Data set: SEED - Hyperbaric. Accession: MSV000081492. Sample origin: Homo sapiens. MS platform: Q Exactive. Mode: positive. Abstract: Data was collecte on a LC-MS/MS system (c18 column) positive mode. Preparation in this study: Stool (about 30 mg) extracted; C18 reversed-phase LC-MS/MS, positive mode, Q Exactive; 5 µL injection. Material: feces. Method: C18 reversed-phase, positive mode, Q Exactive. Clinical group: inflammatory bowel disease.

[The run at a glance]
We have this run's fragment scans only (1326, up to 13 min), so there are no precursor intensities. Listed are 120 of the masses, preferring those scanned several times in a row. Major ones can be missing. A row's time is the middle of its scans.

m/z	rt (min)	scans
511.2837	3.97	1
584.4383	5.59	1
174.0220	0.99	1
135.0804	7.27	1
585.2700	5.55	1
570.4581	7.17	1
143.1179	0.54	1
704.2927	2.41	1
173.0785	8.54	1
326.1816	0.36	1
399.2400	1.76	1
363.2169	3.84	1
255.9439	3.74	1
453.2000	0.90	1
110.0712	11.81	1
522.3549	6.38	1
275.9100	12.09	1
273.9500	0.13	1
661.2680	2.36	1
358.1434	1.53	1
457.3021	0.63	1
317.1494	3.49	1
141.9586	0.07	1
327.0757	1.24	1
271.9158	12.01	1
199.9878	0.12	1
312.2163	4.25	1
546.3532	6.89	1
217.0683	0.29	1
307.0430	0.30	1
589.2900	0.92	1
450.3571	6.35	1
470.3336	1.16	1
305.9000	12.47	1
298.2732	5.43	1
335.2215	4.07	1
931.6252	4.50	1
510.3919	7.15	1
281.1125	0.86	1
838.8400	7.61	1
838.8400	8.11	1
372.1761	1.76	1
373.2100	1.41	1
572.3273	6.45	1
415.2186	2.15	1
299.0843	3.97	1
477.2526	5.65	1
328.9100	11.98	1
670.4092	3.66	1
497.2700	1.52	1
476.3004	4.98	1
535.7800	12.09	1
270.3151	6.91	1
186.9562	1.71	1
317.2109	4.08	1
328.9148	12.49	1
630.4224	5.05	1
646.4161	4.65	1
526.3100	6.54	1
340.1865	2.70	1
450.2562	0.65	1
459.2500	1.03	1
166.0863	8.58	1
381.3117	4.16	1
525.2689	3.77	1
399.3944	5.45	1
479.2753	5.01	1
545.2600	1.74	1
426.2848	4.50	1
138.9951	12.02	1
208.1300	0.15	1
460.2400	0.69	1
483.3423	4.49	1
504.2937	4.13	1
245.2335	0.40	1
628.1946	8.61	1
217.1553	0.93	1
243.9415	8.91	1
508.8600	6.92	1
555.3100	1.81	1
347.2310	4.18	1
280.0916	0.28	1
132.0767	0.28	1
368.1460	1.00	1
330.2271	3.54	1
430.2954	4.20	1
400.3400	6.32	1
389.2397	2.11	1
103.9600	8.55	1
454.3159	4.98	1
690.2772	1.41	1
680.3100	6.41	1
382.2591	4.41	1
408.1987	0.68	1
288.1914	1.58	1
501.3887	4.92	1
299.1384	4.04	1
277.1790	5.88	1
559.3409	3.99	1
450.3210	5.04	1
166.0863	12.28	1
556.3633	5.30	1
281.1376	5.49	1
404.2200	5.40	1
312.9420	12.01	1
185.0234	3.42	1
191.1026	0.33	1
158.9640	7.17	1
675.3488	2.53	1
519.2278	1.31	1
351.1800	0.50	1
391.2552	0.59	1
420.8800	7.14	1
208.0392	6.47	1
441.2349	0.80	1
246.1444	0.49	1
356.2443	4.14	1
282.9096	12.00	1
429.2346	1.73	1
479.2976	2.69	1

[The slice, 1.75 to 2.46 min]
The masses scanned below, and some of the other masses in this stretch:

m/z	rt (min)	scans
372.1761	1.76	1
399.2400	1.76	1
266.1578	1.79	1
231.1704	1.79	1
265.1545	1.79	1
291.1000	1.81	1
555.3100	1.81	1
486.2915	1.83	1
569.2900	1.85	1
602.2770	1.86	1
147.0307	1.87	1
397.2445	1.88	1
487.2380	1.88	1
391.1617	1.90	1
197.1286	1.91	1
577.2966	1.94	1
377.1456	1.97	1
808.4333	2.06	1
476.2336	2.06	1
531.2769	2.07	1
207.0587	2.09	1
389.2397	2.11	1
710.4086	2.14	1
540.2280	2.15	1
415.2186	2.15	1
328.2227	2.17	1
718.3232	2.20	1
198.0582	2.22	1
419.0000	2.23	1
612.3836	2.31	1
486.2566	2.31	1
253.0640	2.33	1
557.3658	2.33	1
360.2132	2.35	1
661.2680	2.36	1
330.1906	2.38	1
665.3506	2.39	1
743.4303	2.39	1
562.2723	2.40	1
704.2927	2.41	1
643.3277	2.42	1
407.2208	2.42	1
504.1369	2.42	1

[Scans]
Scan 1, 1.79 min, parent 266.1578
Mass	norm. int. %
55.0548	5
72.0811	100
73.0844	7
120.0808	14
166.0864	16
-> [M+H]+ of C14H20N2O3; probably Valylphenylalanine, CC(C)C(N)C(=O)NC(Cc1ccccc1)C(=O)O or a near isomer. (p = 0.71) Class: Carboxylic acids and derivatives. The selected precursor is its M+1 isotope peak.

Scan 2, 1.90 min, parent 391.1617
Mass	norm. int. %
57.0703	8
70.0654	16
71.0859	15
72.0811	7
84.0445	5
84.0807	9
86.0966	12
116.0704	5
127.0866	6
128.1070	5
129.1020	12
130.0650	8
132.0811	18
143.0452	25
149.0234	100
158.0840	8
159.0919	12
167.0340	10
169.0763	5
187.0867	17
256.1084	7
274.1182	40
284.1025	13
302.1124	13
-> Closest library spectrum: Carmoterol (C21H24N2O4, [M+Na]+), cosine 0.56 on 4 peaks; too weak to name it. Ranked ion formulas (unconfirmed): C18H23N4O6+ 0.11. By mass alone: 159.0919 C10H11N2+, 143.0452 C5H7N2O3+, 132.0811 C9H10N+, 130.0650 C9H8N+, 129.1020 C6H13N2O+, 128.1070 C7H14NO+, 127.0866 C6H11N2O+, 116.0704 C5H10NO2+, 86.0966 C5H12N+, 84.0807 C5H10N+, 72.0811 C4H10N+, 71.0859 C5H11+, 70.0654 C4H8N+, 57.0703 C4H9+. Possible markers: 70.0654 (proline immonium).

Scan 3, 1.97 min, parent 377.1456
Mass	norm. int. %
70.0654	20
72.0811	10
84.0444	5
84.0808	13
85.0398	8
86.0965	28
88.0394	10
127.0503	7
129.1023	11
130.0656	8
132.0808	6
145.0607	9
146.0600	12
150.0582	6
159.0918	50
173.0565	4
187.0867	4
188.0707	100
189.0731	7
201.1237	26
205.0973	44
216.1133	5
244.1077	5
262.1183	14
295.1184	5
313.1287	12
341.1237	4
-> [M+H]+ of C17H20N4O6; probably NC(CC(=O)O)C(=O)NCC(=O)NC(Cc1c[nH]c2ccccc12)C(=O)O or a near isomer. (p = 0.72).
Peak formulas, by exact mass:
  341.1237 C17H17N4O4+ (2 H2O lost)
  313.1287 C16H17N4O3+ (CH2O2 + H2O lost)
  262.1183 C13H16N3O3+ (C4H5NO3 lost)
  244.1077 C13H14N3O2+ (C4H7NO4 lost)
  216.1133 C12H14N3O+ (C5H7NO5 lost)
  205.0973 C11H13N2O2+ (C6H8N2O4 lost)
  201.1237 C9H17N2O3+ (C8H4N2O3 lost)
  188.0707 C11H10NO2+ (C6H11N3O4 lost)
  187.0867 C11H11N2O+ (C6H10N2O5 lost)
  173.0565 C6H9N2O4+
  159.0918 C10H11N2+
  146.0600 C9H8NO+
  145.0607 C5H9N2O3+
  132.0808 C9H10N+
  130.0656 C9H8N+
  129.1023 C6H13N2O+
  127.0503 C5H7N2O2+
  88.0394 C3H6NO2+
  86.0965 C5H12N+
  85.0398 C3H5N2O+
  84.0808 C5H10N+
  84.0444 C4H6NO+
  72.0811 C4H10N+
  70.0654 C4H8N+

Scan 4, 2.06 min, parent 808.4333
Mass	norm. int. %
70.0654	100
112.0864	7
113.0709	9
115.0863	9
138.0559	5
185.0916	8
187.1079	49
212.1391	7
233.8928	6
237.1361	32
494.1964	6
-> By mass alone: 115.0863 C5H11N2O+, 113.0709 C5H9N2O+, 70.0654 C4H8N+. Possible markers: 70.0654 (proline immonium).

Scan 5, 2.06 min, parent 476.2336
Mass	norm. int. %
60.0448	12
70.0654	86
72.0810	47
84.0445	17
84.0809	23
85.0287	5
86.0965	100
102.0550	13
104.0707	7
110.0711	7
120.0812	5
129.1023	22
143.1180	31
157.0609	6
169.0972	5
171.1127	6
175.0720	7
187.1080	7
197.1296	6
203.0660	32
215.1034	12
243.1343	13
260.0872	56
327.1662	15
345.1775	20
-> By mass alone: 171.1127 C8H15N2O2+, 157.0609 C6H9N2O3+, 143.1180 C7H15N2O+, 129.1023 C6H13N2O+, 120.0812 C8H10N+, 110.0711 C5H8N3+, 104.0707 C4H10NO2+, 102.0550 C4H8NO2+, 86.0965 C5H12N+, 84.0809 C5H10N+, 84.0445 C4H6NO+, 72.0810 C4H10N+, 70.0654 C4H8N+, 60.0448 C2H6NO+. Possible markers: 86.0965 (leucine or isoleucine immonium), 84.0809 (lysine or pipecolate immonium), 84.0445 (glutamate or glutamine fragment).

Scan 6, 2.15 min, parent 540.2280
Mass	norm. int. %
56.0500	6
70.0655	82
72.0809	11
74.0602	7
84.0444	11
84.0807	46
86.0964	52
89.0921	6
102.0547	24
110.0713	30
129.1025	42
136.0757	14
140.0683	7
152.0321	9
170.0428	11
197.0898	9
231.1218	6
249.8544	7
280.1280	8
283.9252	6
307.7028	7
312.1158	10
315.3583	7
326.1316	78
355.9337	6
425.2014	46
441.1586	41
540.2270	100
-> Ion C21H35N5NaO10+, likely [M+Na]+ of C21H35N5O10; structure open. This ion alone may not settle the call. (p = 0.91).
Peak formulas, by exact mass:
  540.2270 C21H35N5NaO10+ (precursor)
  441.1586 C16H26N4NaO9+ (C5H9NO lost)
  425.2014 C17H30N4NaO7+ (C4H5NO3 lost)
  197.0898 C7H14N2NaO3+
  152.0321 C5H7NNaO3+
  140.0683 C5H11NNaO2+
  136.0757 C8H10NO+
  129.1025 C6H13N2O+
  110.0713 C5H8N3+
  102.0547 C4H8NO2+
  86.0964 C5H12N+
  84.0807 C5H10N+
  84.0444 C4H6NO+
  74.0602 C3H8NO+
  72.0809 C4H10N+
  70.0655 C4H8N+
  56.0500 C3H6N+

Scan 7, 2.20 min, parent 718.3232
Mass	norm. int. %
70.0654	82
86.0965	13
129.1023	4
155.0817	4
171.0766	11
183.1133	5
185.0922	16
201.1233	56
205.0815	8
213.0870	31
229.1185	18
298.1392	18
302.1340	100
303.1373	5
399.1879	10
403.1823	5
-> Ion C29H48N7O14+, likely [M+H]+ of C29H47N7O14; structure open. (p = 0.99). Class: Polypeptides.
Peak formulas, by exact mass:
  399.1879 C17H27N4O7+
  302.1340 C12H20N3O6+
  298.1392 C13H20N3O5+
  229.1185 C10H17N2O4+
  213.0870 C9H13N2O4+
  205.0815 C7H13N2O5+
  201.1233 C9H17N2O3+
  185.0922 C8H13N2O3+
  183.1133 C9H15N2O2+
  171.0766 C7H11N2O3+
  155.0817 C7H11N2O2+
  129.1023 C6H13N2O+
  86.0965 C5H12N+
  70.0654 C4H8N+
Chance of each structure for C29H47N7O14 [M+H]+:
  0.14 CC(C)CC(NC(=O)C(N)CC(=O)O)C(=O)NC(CO)C(=O)NC(C(=O)N1CCCC1C(=O)NC(CC(=O)O)C(=O)NC(C)C(=O)O)C(C)O (in silico)
  0.86 none of these

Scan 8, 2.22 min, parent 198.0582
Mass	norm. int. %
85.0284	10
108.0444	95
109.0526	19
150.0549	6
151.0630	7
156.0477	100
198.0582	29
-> Ion formula C9H12NO2S+; adduct and structure open. (p = 1.00). Class: Phenols.
Peak formulas, by exact mass:
  198.0582 C9H12NO2S+ (precursor)
  156.0477 C7H10NOS+ (C2H2O lost)
  150.0549 C8H8NO2+ (CH4S lost)
  109.0526 C6H7NO+•
  108.0444 C6H6NO+ (C3H6OS lost)
  85.0284 C4H5O2+ (C5H7NS lost)

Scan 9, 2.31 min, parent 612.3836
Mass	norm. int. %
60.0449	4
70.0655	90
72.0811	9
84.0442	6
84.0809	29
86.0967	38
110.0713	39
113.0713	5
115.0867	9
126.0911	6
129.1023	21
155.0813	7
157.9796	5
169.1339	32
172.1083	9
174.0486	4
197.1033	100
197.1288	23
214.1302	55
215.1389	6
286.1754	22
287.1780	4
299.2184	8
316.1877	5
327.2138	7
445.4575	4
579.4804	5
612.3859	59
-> By mass alone: 172.1083 C7H14N3O2+, 169.1339 C9H17N2O+, 155.0813 C7H11N2O2+, 129.1023 C6H13N2O+, 126.0911 C7H12NO+, 115.0867 C5H11N2O+, 110.0713 C5H8N3+, 86.0967 C5H12N+, 84.0809 C5H10N+, 84.0442 C4H6NO+, 72.0811 C4H10N+, 70.0655 C4H8N+. Possible markers: 110.0713 (histidine immonium), 86.0967 (leucine or isoleucine immonium), 84.0809 (lysine or pipecolate immonium).

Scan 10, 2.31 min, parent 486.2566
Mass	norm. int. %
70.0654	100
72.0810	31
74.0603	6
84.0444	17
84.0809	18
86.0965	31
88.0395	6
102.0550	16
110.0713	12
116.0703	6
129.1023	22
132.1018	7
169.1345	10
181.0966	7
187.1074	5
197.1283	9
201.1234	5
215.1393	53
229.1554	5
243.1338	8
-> By mass alone: 132.1018 C6H14NO2+, 129.1023 C6H13N2O+, 116.0703 C5H10NO2+, 110.0713 C5H8N3+, 102.0550 C4H8NO2+, 88.0395 C3H6NO2+, 86.0965 C5H12N+, 84.0809 C5H10N+, 84.0444 C4H6NO+, 74.0603 C3H8NO+, 72.0810 C4H10N+, 70.0654 C4H8N+. Possible markers: 86.0965 (leucine or isoleucine immonium), 84.0809 (lysine or pipecolate immonium), 84.0444 (glutamate or glutamine fragment).

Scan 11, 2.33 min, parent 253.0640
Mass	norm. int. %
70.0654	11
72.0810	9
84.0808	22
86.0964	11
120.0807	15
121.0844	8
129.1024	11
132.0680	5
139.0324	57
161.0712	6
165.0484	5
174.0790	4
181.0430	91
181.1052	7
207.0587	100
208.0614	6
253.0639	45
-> Ion C11H13N2O3S+, likely [M+H]+ of C11H12N2O3S; structure open. (p = 0.89).
Peak formulas, by exact mass:
  253.0639 C11H13N2O3S+ (precursor)
  207.0587 C10H11N2OS+ (CH2O2 lost)
  181.0430 C8H9N2OS+ (C3H4O2 lost)
  165.0484 C8H9N2S+ (C3H4O3 lost)
  161.0712 C9H9N2O+ (C2H4O2S lost)
  139.0324 C6H7N2S+ (C5H6O3 lost)
  120.0807 C8H10N+ (C3H3NO3S lost)
  84.0808 C5H10N+ (C6H3NO3S lost)
  70.0654 C4H8N+ (C7H5NO3S lost)
Chance of each structure for C11H12N2O3S [M+H]+:
  0.09 2-hydroxy-N-(3-oxo-4H-1,4-benzothiazin-6-yl)propanamide, CC(O)C(=O)Nc1ccc2c(c1)NC(=O)CS2
  0.06 6-amino-4-(2-hydroxypropanoyl)-1,4-benzothiazin-3-one, CC(O)C(=O)N1C(=O)CSc2ccc(N)cc21
  0.85 none of these

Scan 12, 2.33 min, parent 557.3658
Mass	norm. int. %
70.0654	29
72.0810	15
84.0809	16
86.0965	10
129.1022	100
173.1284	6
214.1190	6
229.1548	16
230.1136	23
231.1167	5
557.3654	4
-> Ion formula C26H49N6O7+; adduct and structure open. (p = 0.99).
Peak formulas, by exact mass:
  557.3654 C26H49N6O7+ (precursor)
  230.1136 C9H16N3O4+
  229.1548 C11H21N2O3+
  214.1190 C9H16N3O3+
  173.1284 C8H17N2O2+
  129.1022 C6H13N2O+
  86.0965 C5H12N+
  84.0809 C5H10N+
  72.0810 C4H10N+
  70.0654 C4H8N+

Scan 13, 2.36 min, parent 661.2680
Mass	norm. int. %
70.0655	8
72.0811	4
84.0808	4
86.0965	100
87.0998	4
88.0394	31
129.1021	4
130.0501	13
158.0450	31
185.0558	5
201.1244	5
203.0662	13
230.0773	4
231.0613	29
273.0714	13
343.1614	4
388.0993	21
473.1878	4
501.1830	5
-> Ion C26H41N6O14+, likely [M+H]+ of C26H40N6O14; structure open. (p = 0.93). Class: Carboxylic acids and derivatives.
Peak formulas, by exact mass:
  501.1830 C20H29N4O11+ (C6H12N2O3 lost)
  388.0993 C14H18N3O10+
  343.1614 C14H23N4O6+
  273.0714 C10H13N2O7+
  231.0613 C8H11N2O6+
  230.0773 C8H12N3O5+
  203.0662 C7H11N2O5+
  201.1244 C9H17N2O3+
  185.0558 C7H9N2O4+
  158.0450 C6H8NO4+
  130.0501 C5H8NO3+
  129.1021 C6H13N2O+
  88.0394 C3H6NO2+
  86.0965 C5H12N+
  84.0808 C5H10N+
  72.0811 C4H10N+
  70.0655 C4H8N+
Chance of each structure for C26H40N6O14 [M+H]+:
  0.20 CCC(C)C(NC(=O)C(CC(=O)O)NC(=O)C(CC(=O)O)NC(=O)C(CC(=O)O)NC(C)=O)C(=O)NC(C)C(=O)NC(C)C(=O)O (in silico)
  0.80 none of these

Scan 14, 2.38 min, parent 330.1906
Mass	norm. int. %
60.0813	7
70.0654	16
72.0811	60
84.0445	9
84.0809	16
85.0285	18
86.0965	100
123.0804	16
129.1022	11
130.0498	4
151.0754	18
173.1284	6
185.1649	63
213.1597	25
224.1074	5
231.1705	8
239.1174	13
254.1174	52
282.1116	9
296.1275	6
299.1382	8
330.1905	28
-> Ion C16H28NO6+, likely [M+H]+ of C16H27NO6; structure open. (p = 0.85). Class: Fatty Acyls.
Peak formulas, by exact mass:
  330.1905 C16H28NO6+ (precursor)
  151.0754 C9H11O2+ (C7H17NO4 lost)
  130.0498 C5H8NO3+
  123.0804 C8H11O+
  86.0965 C5H12N+
  85.0285 C4H5O2+
  84.0809 C5H10N+
  84.0445 C4H6NO+
  72.0811 C4H10N+
  70.0654 C4H8N+
  60.0813 C3H10N+

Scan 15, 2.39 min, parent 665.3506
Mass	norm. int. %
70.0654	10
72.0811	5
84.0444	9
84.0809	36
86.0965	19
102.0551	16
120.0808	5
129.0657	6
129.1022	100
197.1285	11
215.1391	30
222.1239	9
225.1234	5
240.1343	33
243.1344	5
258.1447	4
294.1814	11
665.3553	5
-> Ion formula C31H49N6O10+; adduct and structure open. (p = 1.00). Class: Carboxylic acids and derivatives.
Peak formulas, by exact mass:
  665.3553 C31H49N6O10+ (precursor)
  294.1814 C15H24N3O3+
  258.1447 C11H20N3O4+
  240.1343 C11H18N3O3+
  225.1234 C11H17N2O3+
  222.1239 C11H16N3O2+
  215.1391 C10H19N2O3+
  197.1285 C10H17N2O2+
  129.1022 C6H13N2O+
  129.0657 C5H9N2O2+
  120.0808 C8H10N+
  102.0551 C4H8NO2+
  86.0965 C5H12N+
  84.0809 C5H10N+
  84.0444 C4H6NO+
  72.0811 C4H10N+
  70.0654 C4H8N+

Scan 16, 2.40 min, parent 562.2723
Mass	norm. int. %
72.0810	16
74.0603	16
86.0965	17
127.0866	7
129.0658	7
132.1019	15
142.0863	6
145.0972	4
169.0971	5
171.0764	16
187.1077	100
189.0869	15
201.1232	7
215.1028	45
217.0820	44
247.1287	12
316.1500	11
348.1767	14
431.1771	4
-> Ion C23H40N5O11+, likely [M+H]+ of C23H39N5O11; structure open. (p = 1.00). Class: Carboxylic acids and derivatives.
Peak formulas, by exact mass:
  431.1771 C17H27N4O9+ (C6H13NO2 lost)
  348.1767 C14H26N3O7+
  316.1500 C13H22N3O6+
  247.1287 C10H19N2O5+
  217.0820 C8H13N2O5+
  215.1028 C9H15N2O4+
  201.1232 C9H17N2O3+
  189.0869 C7H13N2O4+
  187.1077 C8H15N2O3+
  171.0764 C7H11N2O3+
  169.0971 C8H13N2O2+
  145.0972 C6H13N2O2+
  142.0863 C7H12NO2+
  132.1019 C6H14NO2+
  129.0658 C5H9N2O2+
  127.0866 C6H11N2O+
  86.0965 C5H12N+
  74.0603 C3H8NO+
  72.0810 C4H10N+

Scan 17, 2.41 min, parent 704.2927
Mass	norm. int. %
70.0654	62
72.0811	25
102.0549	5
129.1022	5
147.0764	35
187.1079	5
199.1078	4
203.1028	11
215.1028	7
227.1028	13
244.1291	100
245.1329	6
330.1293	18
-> Ion formula C28H46N7O12S+; adduct and structure open. (p = 0.97). Class: Carboxylic acids and derivatives.
Peak formulas, by exact mass:
  330.1293 C13H20N3O7+
  244.1291 C10H18N3O4+
  227.1028 C10H15N2O4+
  215.1028 C9H15N2O4+
  203.1028 C8H15N2O4+
  199.1078 C9H15N2O3+
  187.1079 C8H15N2O3+
  147.0764 C5H11N2O3+
  129.1022 C6H13N2O+
  102.0549 C4H8NO2+
  72.0811 C4H10N+
  70.0654 C4H8N+

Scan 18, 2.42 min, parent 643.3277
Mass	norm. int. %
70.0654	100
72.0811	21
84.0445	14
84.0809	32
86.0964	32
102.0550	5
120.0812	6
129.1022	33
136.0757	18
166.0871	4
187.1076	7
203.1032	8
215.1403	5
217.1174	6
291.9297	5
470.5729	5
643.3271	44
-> Ranked ion formulas (unconfirmed): C27H51N2O15+ 0.19. By mass alone: 136.0757 C8H10NO+, 129.1022 C6H13N2O+, 120.0812 C8H10N+, 86.0964 C5H12N+, 84.0809 C5H10N+, 84.0445 C4H6NO+, 72.0811 C4H10N+, 70.0654 C4H8N+. Possible markers: 136.0757 (tyrosine immonium), 86.0964 (leucine or isoleucine immonium), 84.0809 (lysine or pipecolate immonium).

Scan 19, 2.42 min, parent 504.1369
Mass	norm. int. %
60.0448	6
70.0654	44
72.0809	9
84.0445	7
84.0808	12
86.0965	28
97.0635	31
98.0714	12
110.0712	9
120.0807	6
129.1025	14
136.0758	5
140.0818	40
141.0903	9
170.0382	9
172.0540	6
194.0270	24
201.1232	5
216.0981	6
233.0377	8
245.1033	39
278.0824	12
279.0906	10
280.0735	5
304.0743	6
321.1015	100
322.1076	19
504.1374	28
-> Ranked ion formulas (unconfirmed): C22H26N5O5S2+ 0.20. By mass alone: 140.0818 C6H10N3O+, 129.1025 C6H13N2O+, 120.0807 C8H10N+, 110.0712 C5H8N3+, 98.0714 C4H8N3+, 86.0965 C5H12N+, 84.0808 C5H10N+, 84.0445 C4H6NO+, 72.0809 C4H10N+, 70.0654 C4H8N+, 60.0448 C2H6NO+. Possible markers: 86.0965 (leucine or isoleucine immonium), 70.0654 (proline immonium).

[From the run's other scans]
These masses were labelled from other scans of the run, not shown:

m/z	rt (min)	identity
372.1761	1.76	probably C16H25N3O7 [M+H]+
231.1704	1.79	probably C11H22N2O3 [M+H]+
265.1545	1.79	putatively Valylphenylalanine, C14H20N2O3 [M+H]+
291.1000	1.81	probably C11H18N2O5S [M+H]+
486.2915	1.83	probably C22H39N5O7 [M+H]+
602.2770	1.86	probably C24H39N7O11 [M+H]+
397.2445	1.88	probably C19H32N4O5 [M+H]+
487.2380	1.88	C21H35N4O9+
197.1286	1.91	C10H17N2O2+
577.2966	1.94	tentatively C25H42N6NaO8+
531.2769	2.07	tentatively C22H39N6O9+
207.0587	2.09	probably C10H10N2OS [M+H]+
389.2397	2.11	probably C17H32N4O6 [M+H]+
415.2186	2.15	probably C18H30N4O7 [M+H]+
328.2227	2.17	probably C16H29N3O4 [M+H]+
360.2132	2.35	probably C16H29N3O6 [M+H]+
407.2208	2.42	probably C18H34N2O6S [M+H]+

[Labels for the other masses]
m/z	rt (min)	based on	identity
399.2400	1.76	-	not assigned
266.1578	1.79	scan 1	perhaps an isotope peak of C14H21N2O3+
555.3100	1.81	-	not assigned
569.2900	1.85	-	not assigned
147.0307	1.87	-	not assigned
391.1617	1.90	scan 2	not assigned
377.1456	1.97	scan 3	likely NC(CC(=O)O)C(=O)NCC(=O)NC(Cc1c[nH]c2ccccc12)C(=O)O or an isomer, C17H20N4O6 [M+H]+
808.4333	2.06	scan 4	not assigned
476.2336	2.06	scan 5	not assigned
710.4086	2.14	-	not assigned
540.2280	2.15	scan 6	probably C21H35N5O10 [M+Na]+
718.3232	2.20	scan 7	probably C29H47N7O14 [M+H]+
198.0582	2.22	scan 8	C9H12NO2S+
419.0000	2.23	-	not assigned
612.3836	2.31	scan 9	not assigned
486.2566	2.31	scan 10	not assigned
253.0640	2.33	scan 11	probably C11H12N2O3S [M+H]+
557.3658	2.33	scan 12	C26H49N6O7+
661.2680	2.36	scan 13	probably C26H40N6O14 [M+H]+
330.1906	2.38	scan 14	probably C16H27NO6 [M+H]+
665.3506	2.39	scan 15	C31H49N6O10+
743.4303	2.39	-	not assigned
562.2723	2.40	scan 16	probably C23H39N5O11 [M+H]+
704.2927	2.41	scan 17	C28H46N7O12S+
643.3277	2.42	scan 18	not assigned
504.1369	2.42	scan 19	not assigned